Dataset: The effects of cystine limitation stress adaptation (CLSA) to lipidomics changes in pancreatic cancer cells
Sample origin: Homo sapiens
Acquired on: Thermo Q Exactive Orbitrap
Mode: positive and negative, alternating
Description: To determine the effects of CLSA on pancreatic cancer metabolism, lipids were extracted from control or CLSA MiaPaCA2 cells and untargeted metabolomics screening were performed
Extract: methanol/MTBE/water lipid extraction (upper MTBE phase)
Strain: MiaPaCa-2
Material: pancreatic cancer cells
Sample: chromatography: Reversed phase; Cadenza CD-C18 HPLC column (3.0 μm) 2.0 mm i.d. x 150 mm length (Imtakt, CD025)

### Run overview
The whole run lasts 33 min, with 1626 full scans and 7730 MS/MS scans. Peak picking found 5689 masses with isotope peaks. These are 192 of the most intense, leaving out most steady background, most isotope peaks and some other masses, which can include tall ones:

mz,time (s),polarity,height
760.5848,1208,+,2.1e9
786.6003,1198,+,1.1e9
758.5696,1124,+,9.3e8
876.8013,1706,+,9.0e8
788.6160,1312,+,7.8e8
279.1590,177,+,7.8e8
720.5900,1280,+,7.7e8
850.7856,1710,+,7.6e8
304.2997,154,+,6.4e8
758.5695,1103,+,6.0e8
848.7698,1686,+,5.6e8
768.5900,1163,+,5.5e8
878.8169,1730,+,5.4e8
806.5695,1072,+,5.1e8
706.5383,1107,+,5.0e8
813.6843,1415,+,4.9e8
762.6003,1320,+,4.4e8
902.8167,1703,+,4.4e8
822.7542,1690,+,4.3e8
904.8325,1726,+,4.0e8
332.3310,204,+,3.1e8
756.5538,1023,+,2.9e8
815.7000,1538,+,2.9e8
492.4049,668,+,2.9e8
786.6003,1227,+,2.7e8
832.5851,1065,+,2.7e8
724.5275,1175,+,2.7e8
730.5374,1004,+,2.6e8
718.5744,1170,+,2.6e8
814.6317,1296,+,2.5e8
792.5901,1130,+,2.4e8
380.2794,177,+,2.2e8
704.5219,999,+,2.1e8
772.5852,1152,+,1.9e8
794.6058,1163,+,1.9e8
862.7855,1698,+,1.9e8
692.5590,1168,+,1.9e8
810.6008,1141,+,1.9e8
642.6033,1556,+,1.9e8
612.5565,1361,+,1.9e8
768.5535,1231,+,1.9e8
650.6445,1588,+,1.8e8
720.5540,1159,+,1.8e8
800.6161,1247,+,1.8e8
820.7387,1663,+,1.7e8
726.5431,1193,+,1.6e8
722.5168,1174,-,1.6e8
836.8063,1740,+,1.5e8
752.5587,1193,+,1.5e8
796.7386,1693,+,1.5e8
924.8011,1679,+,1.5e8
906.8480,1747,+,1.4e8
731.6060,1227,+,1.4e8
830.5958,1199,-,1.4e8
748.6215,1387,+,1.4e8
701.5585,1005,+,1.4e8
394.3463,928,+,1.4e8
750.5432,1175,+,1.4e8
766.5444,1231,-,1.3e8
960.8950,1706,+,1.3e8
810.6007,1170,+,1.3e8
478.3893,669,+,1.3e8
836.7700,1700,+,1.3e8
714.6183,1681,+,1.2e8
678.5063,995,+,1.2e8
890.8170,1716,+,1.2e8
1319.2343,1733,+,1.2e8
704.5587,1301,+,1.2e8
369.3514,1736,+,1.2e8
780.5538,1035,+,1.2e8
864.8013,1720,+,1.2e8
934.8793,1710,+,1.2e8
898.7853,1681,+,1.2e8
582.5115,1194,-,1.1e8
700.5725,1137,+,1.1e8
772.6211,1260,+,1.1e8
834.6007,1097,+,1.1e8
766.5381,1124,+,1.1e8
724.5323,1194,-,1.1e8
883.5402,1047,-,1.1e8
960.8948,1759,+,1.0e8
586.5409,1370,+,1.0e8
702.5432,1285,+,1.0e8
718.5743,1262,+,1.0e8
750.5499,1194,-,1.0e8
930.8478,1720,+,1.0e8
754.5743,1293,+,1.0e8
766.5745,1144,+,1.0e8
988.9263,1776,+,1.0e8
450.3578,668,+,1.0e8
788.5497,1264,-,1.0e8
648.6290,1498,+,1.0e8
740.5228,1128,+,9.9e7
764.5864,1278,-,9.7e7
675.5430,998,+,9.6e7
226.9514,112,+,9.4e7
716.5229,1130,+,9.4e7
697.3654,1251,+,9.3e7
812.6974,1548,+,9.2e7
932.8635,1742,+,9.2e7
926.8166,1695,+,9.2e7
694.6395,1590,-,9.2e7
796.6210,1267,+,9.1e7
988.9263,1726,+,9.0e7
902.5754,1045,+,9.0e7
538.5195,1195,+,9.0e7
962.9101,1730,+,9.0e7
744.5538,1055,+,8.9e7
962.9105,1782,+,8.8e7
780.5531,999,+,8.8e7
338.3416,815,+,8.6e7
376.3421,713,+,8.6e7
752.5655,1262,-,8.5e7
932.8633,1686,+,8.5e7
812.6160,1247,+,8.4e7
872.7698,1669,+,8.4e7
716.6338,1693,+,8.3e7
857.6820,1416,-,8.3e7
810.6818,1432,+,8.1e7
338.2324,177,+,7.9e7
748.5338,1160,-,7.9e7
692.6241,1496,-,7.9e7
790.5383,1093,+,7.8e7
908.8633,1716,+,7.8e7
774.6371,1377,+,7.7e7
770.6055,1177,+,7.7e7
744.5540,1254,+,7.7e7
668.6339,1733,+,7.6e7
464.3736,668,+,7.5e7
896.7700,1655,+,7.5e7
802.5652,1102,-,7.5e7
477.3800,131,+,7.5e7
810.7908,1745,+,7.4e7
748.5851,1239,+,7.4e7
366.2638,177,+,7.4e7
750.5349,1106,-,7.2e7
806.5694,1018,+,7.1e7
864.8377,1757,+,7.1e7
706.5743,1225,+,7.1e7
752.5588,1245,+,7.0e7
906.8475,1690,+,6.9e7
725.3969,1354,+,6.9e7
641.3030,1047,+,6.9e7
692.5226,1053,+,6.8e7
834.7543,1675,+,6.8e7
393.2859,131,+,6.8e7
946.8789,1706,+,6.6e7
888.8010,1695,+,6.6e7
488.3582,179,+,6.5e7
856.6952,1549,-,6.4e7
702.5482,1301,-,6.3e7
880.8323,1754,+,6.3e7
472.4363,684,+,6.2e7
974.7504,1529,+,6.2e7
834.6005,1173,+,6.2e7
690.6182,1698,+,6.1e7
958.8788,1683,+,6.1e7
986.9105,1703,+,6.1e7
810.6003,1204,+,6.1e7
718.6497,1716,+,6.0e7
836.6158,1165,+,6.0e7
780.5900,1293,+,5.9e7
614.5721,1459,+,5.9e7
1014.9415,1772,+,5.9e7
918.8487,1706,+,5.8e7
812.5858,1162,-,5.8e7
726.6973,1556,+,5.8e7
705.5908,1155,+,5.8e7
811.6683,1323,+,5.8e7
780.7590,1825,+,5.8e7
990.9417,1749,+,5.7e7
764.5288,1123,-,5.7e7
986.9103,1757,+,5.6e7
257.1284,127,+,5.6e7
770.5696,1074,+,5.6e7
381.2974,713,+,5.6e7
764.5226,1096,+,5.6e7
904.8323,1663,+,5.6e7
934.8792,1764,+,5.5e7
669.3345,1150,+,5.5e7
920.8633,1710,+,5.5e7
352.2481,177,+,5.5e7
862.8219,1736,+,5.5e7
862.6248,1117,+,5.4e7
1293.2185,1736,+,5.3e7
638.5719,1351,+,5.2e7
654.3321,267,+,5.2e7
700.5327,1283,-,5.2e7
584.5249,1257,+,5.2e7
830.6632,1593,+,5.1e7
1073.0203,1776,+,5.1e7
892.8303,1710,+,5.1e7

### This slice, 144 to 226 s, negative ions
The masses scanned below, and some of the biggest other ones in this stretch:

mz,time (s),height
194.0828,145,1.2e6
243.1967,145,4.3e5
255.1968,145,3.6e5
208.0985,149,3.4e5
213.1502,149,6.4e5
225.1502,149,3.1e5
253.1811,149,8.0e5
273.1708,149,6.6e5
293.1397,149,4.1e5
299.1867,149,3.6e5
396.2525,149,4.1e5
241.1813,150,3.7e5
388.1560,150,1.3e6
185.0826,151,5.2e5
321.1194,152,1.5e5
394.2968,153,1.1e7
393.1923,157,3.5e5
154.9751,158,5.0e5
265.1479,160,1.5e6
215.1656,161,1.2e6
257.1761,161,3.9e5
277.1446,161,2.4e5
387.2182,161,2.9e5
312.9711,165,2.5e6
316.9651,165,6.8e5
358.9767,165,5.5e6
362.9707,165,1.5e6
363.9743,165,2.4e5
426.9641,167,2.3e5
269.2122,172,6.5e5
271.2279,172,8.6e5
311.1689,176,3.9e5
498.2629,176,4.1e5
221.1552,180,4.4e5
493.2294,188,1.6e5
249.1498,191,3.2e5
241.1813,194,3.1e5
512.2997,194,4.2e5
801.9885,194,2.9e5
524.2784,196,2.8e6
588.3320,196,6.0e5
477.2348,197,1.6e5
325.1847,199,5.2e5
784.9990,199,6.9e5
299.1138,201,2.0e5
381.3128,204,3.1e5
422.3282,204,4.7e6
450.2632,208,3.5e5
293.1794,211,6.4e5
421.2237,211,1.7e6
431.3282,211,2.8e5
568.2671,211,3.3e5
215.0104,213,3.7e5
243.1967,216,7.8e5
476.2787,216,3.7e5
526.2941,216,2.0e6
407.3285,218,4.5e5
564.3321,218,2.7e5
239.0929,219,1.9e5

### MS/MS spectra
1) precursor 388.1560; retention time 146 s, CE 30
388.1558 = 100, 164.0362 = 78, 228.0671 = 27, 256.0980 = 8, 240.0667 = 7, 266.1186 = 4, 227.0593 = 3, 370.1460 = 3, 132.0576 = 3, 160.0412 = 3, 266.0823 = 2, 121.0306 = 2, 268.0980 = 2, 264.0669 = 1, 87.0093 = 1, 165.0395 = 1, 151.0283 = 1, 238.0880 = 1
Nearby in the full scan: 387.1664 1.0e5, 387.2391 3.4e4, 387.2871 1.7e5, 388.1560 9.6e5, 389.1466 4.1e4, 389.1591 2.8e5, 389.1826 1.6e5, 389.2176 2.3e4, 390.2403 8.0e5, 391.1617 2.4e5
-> Fragments: 256.0980 C15H14NO3-, 240.0667 C14H10NO3-, 228.0671 C13H10NO3-, 164.0362 C8H6NO3-. Ion C24H22NO4-, likely [M-H]- of C24H23NO4; structure open. (p = 0.83)

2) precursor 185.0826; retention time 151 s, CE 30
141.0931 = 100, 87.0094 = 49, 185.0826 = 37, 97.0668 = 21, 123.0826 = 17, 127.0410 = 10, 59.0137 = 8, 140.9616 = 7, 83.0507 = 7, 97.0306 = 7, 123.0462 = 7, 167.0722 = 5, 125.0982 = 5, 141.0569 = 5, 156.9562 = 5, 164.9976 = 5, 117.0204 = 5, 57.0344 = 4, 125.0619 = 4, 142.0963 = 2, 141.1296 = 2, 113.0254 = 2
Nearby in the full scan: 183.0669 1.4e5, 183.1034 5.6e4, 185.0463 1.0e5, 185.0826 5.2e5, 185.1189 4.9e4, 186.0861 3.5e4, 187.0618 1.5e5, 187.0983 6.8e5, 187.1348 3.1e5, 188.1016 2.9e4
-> Fragment formulas: 141.0931 C8H13O2-, 123.0826 C8H11O-, 97.0668 C6H9O-, 87.0094 C3H3O3-. Ion formula C9H13O4-; adduct and structure open. (p = 0.91)

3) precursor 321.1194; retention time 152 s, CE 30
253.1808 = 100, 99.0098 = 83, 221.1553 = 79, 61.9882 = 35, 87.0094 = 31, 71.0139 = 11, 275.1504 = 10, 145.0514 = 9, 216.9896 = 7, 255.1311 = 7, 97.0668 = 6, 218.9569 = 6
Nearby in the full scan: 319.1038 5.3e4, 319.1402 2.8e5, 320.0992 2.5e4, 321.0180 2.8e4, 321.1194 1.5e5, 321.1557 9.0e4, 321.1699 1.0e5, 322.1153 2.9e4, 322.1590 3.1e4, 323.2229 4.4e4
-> Best ion formula, uncertain: C13H21O9-. This ion alone may not settle the call. Some main peaks are unassigned, so the spectrum may be mixed. The spectrum may be mixed.

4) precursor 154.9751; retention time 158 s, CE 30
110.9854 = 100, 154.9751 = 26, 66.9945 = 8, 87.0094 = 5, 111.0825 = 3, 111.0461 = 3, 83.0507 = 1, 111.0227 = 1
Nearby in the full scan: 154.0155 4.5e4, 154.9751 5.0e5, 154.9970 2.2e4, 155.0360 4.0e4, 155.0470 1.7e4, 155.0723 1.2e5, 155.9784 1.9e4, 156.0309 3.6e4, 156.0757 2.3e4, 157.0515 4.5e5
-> Mass differences fit CO2 to 110.9854. Small ions: 87.0094 C3H3O3-. Tentative formulas, best first: C3H4ClO5-, score 0.16. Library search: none.

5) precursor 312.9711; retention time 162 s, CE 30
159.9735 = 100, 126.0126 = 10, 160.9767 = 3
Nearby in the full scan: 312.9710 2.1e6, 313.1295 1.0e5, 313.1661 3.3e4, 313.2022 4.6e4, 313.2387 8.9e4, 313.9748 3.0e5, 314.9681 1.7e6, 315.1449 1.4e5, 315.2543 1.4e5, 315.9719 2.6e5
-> Assigned ions: 159.9735 C6H4Cl2N-, 126.0126 C6H5ClN-. Likely Triclocarban, O=C(Nc1ccc(Cl)cc1)Nc1ccc(Cl)c(Cl)c1 or a close isomer (C13H9Cl3N2O, [M-H]-). (p = 0.83). Class: Benzene and substituted derivatives.
Chance of each structure for C13H9Cl3N2O [M-H]-:
Triclocarban, O=C(Nc1ccc(Cl)cc1)Nc1ccc(Cl)c(Cl)c1, p=32%
something else, p=68%

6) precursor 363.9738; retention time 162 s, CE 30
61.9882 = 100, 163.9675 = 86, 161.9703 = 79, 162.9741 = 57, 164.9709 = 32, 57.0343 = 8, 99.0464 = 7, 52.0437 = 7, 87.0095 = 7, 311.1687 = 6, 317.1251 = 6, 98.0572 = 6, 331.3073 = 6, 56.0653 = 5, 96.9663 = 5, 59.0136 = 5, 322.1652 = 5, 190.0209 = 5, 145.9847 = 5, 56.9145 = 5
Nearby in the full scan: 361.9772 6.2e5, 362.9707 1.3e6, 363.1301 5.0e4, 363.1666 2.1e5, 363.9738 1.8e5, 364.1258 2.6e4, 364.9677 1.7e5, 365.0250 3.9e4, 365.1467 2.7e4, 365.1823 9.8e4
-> Small ions: 87.0095 C3H3O3-, 59.0136 C2H3O2-, 57.0343 C3H5O-. Formula: undetermined. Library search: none.

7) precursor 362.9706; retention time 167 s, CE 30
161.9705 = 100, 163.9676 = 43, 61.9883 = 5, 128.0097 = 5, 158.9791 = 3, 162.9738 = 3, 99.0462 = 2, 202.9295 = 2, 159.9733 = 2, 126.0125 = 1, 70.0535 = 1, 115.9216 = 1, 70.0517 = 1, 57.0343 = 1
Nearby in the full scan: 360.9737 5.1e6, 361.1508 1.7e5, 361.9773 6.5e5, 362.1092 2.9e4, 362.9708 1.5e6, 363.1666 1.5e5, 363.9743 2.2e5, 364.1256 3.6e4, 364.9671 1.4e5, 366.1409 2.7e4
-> Likely inorganic or metal-containing ion. (p = 0.65)

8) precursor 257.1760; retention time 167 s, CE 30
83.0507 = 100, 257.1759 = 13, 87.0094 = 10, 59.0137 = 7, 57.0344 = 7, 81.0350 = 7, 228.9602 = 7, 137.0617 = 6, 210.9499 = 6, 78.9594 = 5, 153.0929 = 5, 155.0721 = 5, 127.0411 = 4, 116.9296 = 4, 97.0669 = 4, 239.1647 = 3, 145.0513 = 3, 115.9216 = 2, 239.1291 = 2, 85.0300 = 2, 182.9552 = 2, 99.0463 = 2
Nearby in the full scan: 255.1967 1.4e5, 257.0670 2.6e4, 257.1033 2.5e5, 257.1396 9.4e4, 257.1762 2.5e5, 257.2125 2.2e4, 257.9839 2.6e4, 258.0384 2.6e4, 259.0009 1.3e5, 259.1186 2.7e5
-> Assigned ions: 87.0094 C3H3O3-, 83.0507 C5H7O-. Ion formula C14H25O4-; adduct and structure open. (p = 0.99)

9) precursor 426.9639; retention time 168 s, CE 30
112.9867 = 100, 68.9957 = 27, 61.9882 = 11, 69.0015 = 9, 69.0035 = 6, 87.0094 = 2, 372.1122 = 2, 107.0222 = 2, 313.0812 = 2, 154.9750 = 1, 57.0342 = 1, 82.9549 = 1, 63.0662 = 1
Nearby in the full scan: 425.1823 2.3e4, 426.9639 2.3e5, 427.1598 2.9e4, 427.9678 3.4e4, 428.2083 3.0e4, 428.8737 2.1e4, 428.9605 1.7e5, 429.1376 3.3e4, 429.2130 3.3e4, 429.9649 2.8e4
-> Appears at about the same time as scan 5, and together they fit one molecule, C13H9Cl3N2O, as [M-H]- there and [M+CF3COO]- here. So this ion is probably C15H9Cl3F3N2O3-.

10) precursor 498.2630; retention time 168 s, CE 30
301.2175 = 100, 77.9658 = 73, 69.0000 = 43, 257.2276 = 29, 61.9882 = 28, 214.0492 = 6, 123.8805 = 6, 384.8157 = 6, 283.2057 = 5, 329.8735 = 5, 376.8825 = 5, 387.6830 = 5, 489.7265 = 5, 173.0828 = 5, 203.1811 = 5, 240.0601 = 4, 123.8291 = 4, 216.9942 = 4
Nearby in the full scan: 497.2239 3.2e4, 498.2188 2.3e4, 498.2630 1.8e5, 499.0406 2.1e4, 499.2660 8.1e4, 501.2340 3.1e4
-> Fragment formulas: 301.2175 C20H29O2-, 257.2276 C19H29-, 214.0492 C5H13NO6P-. Fragments are those of a lysophosphatidylethanolamine. Mass fits LPE 20:5, C25H42NO7P, as [M-H]-.

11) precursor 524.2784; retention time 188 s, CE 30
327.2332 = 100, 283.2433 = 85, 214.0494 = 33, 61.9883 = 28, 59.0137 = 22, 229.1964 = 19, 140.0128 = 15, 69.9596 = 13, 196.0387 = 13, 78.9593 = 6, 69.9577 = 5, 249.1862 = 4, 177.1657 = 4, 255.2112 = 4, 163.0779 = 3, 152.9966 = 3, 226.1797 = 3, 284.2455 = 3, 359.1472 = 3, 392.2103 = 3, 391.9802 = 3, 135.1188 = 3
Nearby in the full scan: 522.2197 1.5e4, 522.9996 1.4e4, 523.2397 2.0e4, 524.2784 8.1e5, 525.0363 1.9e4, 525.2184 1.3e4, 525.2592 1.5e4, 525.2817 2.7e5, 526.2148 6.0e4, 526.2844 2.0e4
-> Peaks explained: 327.2332 C22H31O2-, 283.2433 C21H31-, 229.1964 C17H25-, 214.0494 C5H13NO6P-, 140.0128 C2H7NO4P-, 59.0137 C2H3O2-. Level 3: LPE 22:6 | C27H44NO7P | [M-H]-.

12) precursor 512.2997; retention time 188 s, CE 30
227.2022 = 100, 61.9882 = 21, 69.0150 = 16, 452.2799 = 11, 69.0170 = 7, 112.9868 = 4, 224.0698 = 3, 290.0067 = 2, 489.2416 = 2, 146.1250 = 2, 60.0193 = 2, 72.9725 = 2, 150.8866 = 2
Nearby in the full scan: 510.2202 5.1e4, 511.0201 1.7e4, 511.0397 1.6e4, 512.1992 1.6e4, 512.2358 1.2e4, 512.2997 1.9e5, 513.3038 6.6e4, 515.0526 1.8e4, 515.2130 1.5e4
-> Fragments: 452.2799 C21H43NO7P-, 227.2022 C14H27O2-. LPC 14:0, C22H46NO7P, [M+HCOO]-; lysophosphatidylcholine by its class-specific fragments. The spectrum gives chain length, not branching or attachment site.

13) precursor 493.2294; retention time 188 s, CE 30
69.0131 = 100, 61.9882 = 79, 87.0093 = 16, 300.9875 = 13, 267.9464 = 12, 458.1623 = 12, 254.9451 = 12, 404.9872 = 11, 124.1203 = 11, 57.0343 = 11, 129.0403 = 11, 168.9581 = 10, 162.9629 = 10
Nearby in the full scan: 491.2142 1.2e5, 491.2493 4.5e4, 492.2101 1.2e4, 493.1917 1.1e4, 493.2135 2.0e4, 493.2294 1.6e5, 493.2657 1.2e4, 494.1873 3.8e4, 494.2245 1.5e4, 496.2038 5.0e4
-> Small ions: 87.0093 C3H3O3-, 57.0343 C3H5O-. Formula: undetermined. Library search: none.

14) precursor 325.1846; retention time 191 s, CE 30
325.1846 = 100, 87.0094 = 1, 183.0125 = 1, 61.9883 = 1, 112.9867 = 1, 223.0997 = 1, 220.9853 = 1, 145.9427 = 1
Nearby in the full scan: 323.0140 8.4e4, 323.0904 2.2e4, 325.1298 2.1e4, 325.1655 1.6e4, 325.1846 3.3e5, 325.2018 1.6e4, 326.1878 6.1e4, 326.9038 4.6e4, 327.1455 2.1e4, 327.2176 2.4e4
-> Best ion formula, uncertain: C18H29O3S-. The call may need more than this one scan.

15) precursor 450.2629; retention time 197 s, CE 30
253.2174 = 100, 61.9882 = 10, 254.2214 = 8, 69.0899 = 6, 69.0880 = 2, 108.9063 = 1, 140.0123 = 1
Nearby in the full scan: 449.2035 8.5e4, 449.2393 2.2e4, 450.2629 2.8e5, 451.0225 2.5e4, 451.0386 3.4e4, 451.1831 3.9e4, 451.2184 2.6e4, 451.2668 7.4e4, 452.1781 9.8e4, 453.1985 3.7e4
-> lysophosphatidylethanolamine; LPE 16:1; C21H42NO7P; [M-H]-. The chain is known only by its carbons and double bonds.

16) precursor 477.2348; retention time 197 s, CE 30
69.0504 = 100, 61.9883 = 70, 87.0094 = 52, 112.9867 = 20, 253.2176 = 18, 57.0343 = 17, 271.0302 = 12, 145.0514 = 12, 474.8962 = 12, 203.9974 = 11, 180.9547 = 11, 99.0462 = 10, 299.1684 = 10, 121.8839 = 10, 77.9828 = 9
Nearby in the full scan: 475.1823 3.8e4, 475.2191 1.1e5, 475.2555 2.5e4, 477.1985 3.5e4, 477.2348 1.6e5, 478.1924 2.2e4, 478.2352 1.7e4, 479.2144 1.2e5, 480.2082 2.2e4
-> Small ions: 87.0094 C3H3O3-, 57.0343 C3H5O-. Formula: undetermined. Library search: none.

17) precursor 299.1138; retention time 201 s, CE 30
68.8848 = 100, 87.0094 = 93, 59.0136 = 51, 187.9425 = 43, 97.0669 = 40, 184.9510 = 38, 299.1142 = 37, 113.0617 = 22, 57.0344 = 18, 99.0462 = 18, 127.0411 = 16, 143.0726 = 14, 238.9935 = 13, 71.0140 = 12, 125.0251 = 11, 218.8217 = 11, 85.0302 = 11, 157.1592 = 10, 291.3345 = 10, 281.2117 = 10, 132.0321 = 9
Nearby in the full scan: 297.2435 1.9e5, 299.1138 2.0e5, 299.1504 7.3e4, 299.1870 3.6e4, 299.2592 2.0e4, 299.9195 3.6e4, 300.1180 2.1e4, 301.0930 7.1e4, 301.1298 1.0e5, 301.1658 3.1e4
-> Peaks explained: 97.0669 C6H9O-, 87.0094 C3H3O3-, 59.0136 C2H3O2-. Best ion formula, uncertain: C14H19O7-. (p = 0.70)

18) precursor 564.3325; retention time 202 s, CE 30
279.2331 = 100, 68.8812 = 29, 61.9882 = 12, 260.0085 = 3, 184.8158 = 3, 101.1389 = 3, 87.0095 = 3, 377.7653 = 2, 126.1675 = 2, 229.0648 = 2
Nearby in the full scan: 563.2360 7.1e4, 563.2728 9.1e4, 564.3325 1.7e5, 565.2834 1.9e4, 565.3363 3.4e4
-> Ion formula C27H51NO9P-; adduct and structure open. (p = 0.90)

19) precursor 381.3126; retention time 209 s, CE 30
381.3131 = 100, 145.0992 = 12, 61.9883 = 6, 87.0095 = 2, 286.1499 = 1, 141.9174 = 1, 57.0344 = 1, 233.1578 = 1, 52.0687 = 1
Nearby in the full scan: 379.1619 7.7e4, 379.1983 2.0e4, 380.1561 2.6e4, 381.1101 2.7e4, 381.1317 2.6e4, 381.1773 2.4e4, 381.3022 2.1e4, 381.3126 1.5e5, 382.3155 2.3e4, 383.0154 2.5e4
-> Small ions: 87.0095 C3H3O3-, 57.0344 C3H5O-. Formula: undetermined. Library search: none.

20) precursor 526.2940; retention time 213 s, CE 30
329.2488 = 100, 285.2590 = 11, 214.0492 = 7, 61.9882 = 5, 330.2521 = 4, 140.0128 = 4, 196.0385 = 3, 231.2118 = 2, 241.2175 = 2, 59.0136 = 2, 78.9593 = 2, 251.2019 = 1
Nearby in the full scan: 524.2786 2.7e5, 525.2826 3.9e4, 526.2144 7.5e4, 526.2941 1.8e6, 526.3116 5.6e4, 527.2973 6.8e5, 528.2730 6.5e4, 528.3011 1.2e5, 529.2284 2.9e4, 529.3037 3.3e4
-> Fragments: 329.2488 C22H33O2-, 285.2590 C21H33-, 214.0492 C5H13NO6P-. lysophosphatidylethanolamine; LPE 22:5; C27H46NO7P; [M-H]-.

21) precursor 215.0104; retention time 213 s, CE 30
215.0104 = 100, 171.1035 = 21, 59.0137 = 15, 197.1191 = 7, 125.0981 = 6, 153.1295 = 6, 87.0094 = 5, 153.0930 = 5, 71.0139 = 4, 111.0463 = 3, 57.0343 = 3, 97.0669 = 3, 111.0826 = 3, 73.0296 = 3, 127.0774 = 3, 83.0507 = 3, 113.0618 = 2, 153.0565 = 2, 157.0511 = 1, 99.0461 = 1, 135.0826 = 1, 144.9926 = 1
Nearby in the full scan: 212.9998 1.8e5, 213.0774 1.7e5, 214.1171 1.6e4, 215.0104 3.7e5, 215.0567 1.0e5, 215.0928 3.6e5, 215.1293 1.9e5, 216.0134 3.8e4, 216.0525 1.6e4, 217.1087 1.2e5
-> Small ions: 87.0094 C3H3O3-, 73.0296 C3H5O2-, 71.0139 C3H3O2-, 59.0137 C2H3O2-, 57.0343 C3H5O-. Formula: undetermined. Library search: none. The spectrum may be mixed.

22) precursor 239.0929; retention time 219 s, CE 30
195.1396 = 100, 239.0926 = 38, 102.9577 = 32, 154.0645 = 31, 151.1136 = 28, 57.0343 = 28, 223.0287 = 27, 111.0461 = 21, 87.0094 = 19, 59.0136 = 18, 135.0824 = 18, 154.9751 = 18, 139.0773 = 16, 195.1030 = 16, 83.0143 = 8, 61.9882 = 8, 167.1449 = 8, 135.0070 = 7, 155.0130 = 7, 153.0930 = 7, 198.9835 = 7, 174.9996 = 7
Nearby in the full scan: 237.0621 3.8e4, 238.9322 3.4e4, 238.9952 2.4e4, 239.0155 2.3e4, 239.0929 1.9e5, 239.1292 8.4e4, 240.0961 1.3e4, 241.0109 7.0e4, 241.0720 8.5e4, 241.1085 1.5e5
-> Mass differences fit CO2 to 195.1030. Fragment formulas: 151.1136 C10H15O-, 111.0461 C6H7O2-, 87.0094 C3H3O3-, 57.0343 C3H5O-. Best ion formula, uncertain: C12H15O5-. (p = 0.66)

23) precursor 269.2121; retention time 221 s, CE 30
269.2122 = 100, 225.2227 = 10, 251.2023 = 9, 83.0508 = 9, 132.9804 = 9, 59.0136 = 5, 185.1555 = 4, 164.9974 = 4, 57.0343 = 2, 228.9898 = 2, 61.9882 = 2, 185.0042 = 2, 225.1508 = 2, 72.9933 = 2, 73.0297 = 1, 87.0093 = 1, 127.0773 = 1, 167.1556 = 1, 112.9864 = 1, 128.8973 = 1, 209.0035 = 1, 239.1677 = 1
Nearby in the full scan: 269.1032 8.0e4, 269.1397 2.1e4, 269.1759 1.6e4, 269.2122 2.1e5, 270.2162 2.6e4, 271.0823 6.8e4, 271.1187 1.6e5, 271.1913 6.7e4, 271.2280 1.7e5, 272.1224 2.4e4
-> Peaks explained: 251.2023 C16H27O2-, 225.2227 C15H29O-, 83.0508 C5H7O-, 59.0136 C2H3O2-. Ion formula C16H29O3-; adduct and structure open. (p = 0.99) Class: Fatty Acyls.

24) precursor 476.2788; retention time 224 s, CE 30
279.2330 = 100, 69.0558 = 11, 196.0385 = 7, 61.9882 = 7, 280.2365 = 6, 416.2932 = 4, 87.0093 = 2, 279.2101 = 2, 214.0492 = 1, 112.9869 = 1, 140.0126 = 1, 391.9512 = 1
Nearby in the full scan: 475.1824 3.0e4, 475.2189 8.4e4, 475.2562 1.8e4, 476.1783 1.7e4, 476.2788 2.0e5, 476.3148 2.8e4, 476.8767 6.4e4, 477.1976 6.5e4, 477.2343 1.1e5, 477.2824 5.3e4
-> Fragment formulas: 279.2330 C18H31O2-, 196.0385 C5H11NO5P-. LPE 18:2, C23H44NO7P, [M-H]-; lysophosphatidylethanolamine by its class-specific fragments.

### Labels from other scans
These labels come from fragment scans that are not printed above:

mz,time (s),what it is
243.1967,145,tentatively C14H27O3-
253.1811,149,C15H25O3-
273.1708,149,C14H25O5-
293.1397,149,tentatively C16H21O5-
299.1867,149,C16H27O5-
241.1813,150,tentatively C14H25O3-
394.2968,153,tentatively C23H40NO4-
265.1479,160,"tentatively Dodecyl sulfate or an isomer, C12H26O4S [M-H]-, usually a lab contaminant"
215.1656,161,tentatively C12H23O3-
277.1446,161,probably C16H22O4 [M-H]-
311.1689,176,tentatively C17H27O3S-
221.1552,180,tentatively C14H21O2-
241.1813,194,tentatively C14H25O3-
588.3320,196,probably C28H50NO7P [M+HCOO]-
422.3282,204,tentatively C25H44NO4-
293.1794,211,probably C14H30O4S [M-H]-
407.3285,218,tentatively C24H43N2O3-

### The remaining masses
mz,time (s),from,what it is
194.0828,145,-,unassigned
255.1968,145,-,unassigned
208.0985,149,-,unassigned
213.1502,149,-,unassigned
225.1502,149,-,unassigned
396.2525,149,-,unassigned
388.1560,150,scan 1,probably C24H23NO4 [M-H]-
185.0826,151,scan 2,C9H13O4-
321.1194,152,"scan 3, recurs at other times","tentatively C13H21O9- (the spectrum may be mixed) (perhaps background, or a peak's tail)"
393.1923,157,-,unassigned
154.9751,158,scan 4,unassigned
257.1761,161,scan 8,C14H25O4-
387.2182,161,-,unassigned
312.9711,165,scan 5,"likely Triclocarban or an isomer, C13H9Cl3N2O [M-H]-, usually a lab contaminant"
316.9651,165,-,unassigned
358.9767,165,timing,"probably [M+HCOO]- of the molecule that gives 312.9711 (likely Triclocarban or an isomer), usually a lab contaminant"
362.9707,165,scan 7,probably an inorganic or metal-containing ion
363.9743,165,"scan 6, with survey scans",probably an isotope peak of 362.9707
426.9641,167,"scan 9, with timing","probably [M+CF3COO]- of the molecule that gives 312.9711 (likely Triclocarban or an isomer), usually a lab contaminant"
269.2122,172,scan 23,C16H29O3-
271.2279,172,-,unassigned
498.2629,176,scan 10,"LPE 20:5, C25H42NO7P [M-H]-"
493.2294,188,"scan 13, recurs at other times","unassigned (perhaps background, or a peak's tail)"
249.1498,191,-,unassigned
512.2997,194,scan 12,"LPC 14:0, C22H46NO7P [M+HCOO]-"
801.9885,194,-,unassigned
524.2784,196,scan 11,"LPE 22:6, C27H44NO7P [M-H]-"
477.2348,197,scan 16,unassigned
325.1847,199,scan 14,tentatively C18H29O3S-
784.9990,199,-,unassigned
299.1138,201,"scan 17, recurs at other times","tentatively C14H19O7- (perhaps background, or a peak's tail)"
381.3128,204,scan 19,unassigned
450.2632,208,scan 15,"LPE 16:1, C21H42NO7P [M-H]-"
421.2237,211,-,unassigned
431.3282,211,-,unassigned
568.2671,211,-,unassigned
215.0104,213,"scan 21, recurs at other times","unassigned (perhaps background, or a peak's tail)"
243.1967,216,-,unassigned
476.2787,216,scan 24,"LPE 18:2, C23H44NO7P [M-H]-"
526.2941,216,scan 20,"LPE 22:5, C27H46NO7P [M-H]-"
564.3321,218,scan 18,C27H51NO9P-
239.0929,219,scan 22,tentatively C12H15O5-

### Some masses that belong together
- At 165 s, 3 masses probably come from one molecule, likely Triclocarban or an isomer (C13H9Cl3N2O), usually a lab contaminant: 312.9711 [M-H]-, 358.9767 [M+HCOO]- and 426.9641 [M+CF3COO]-.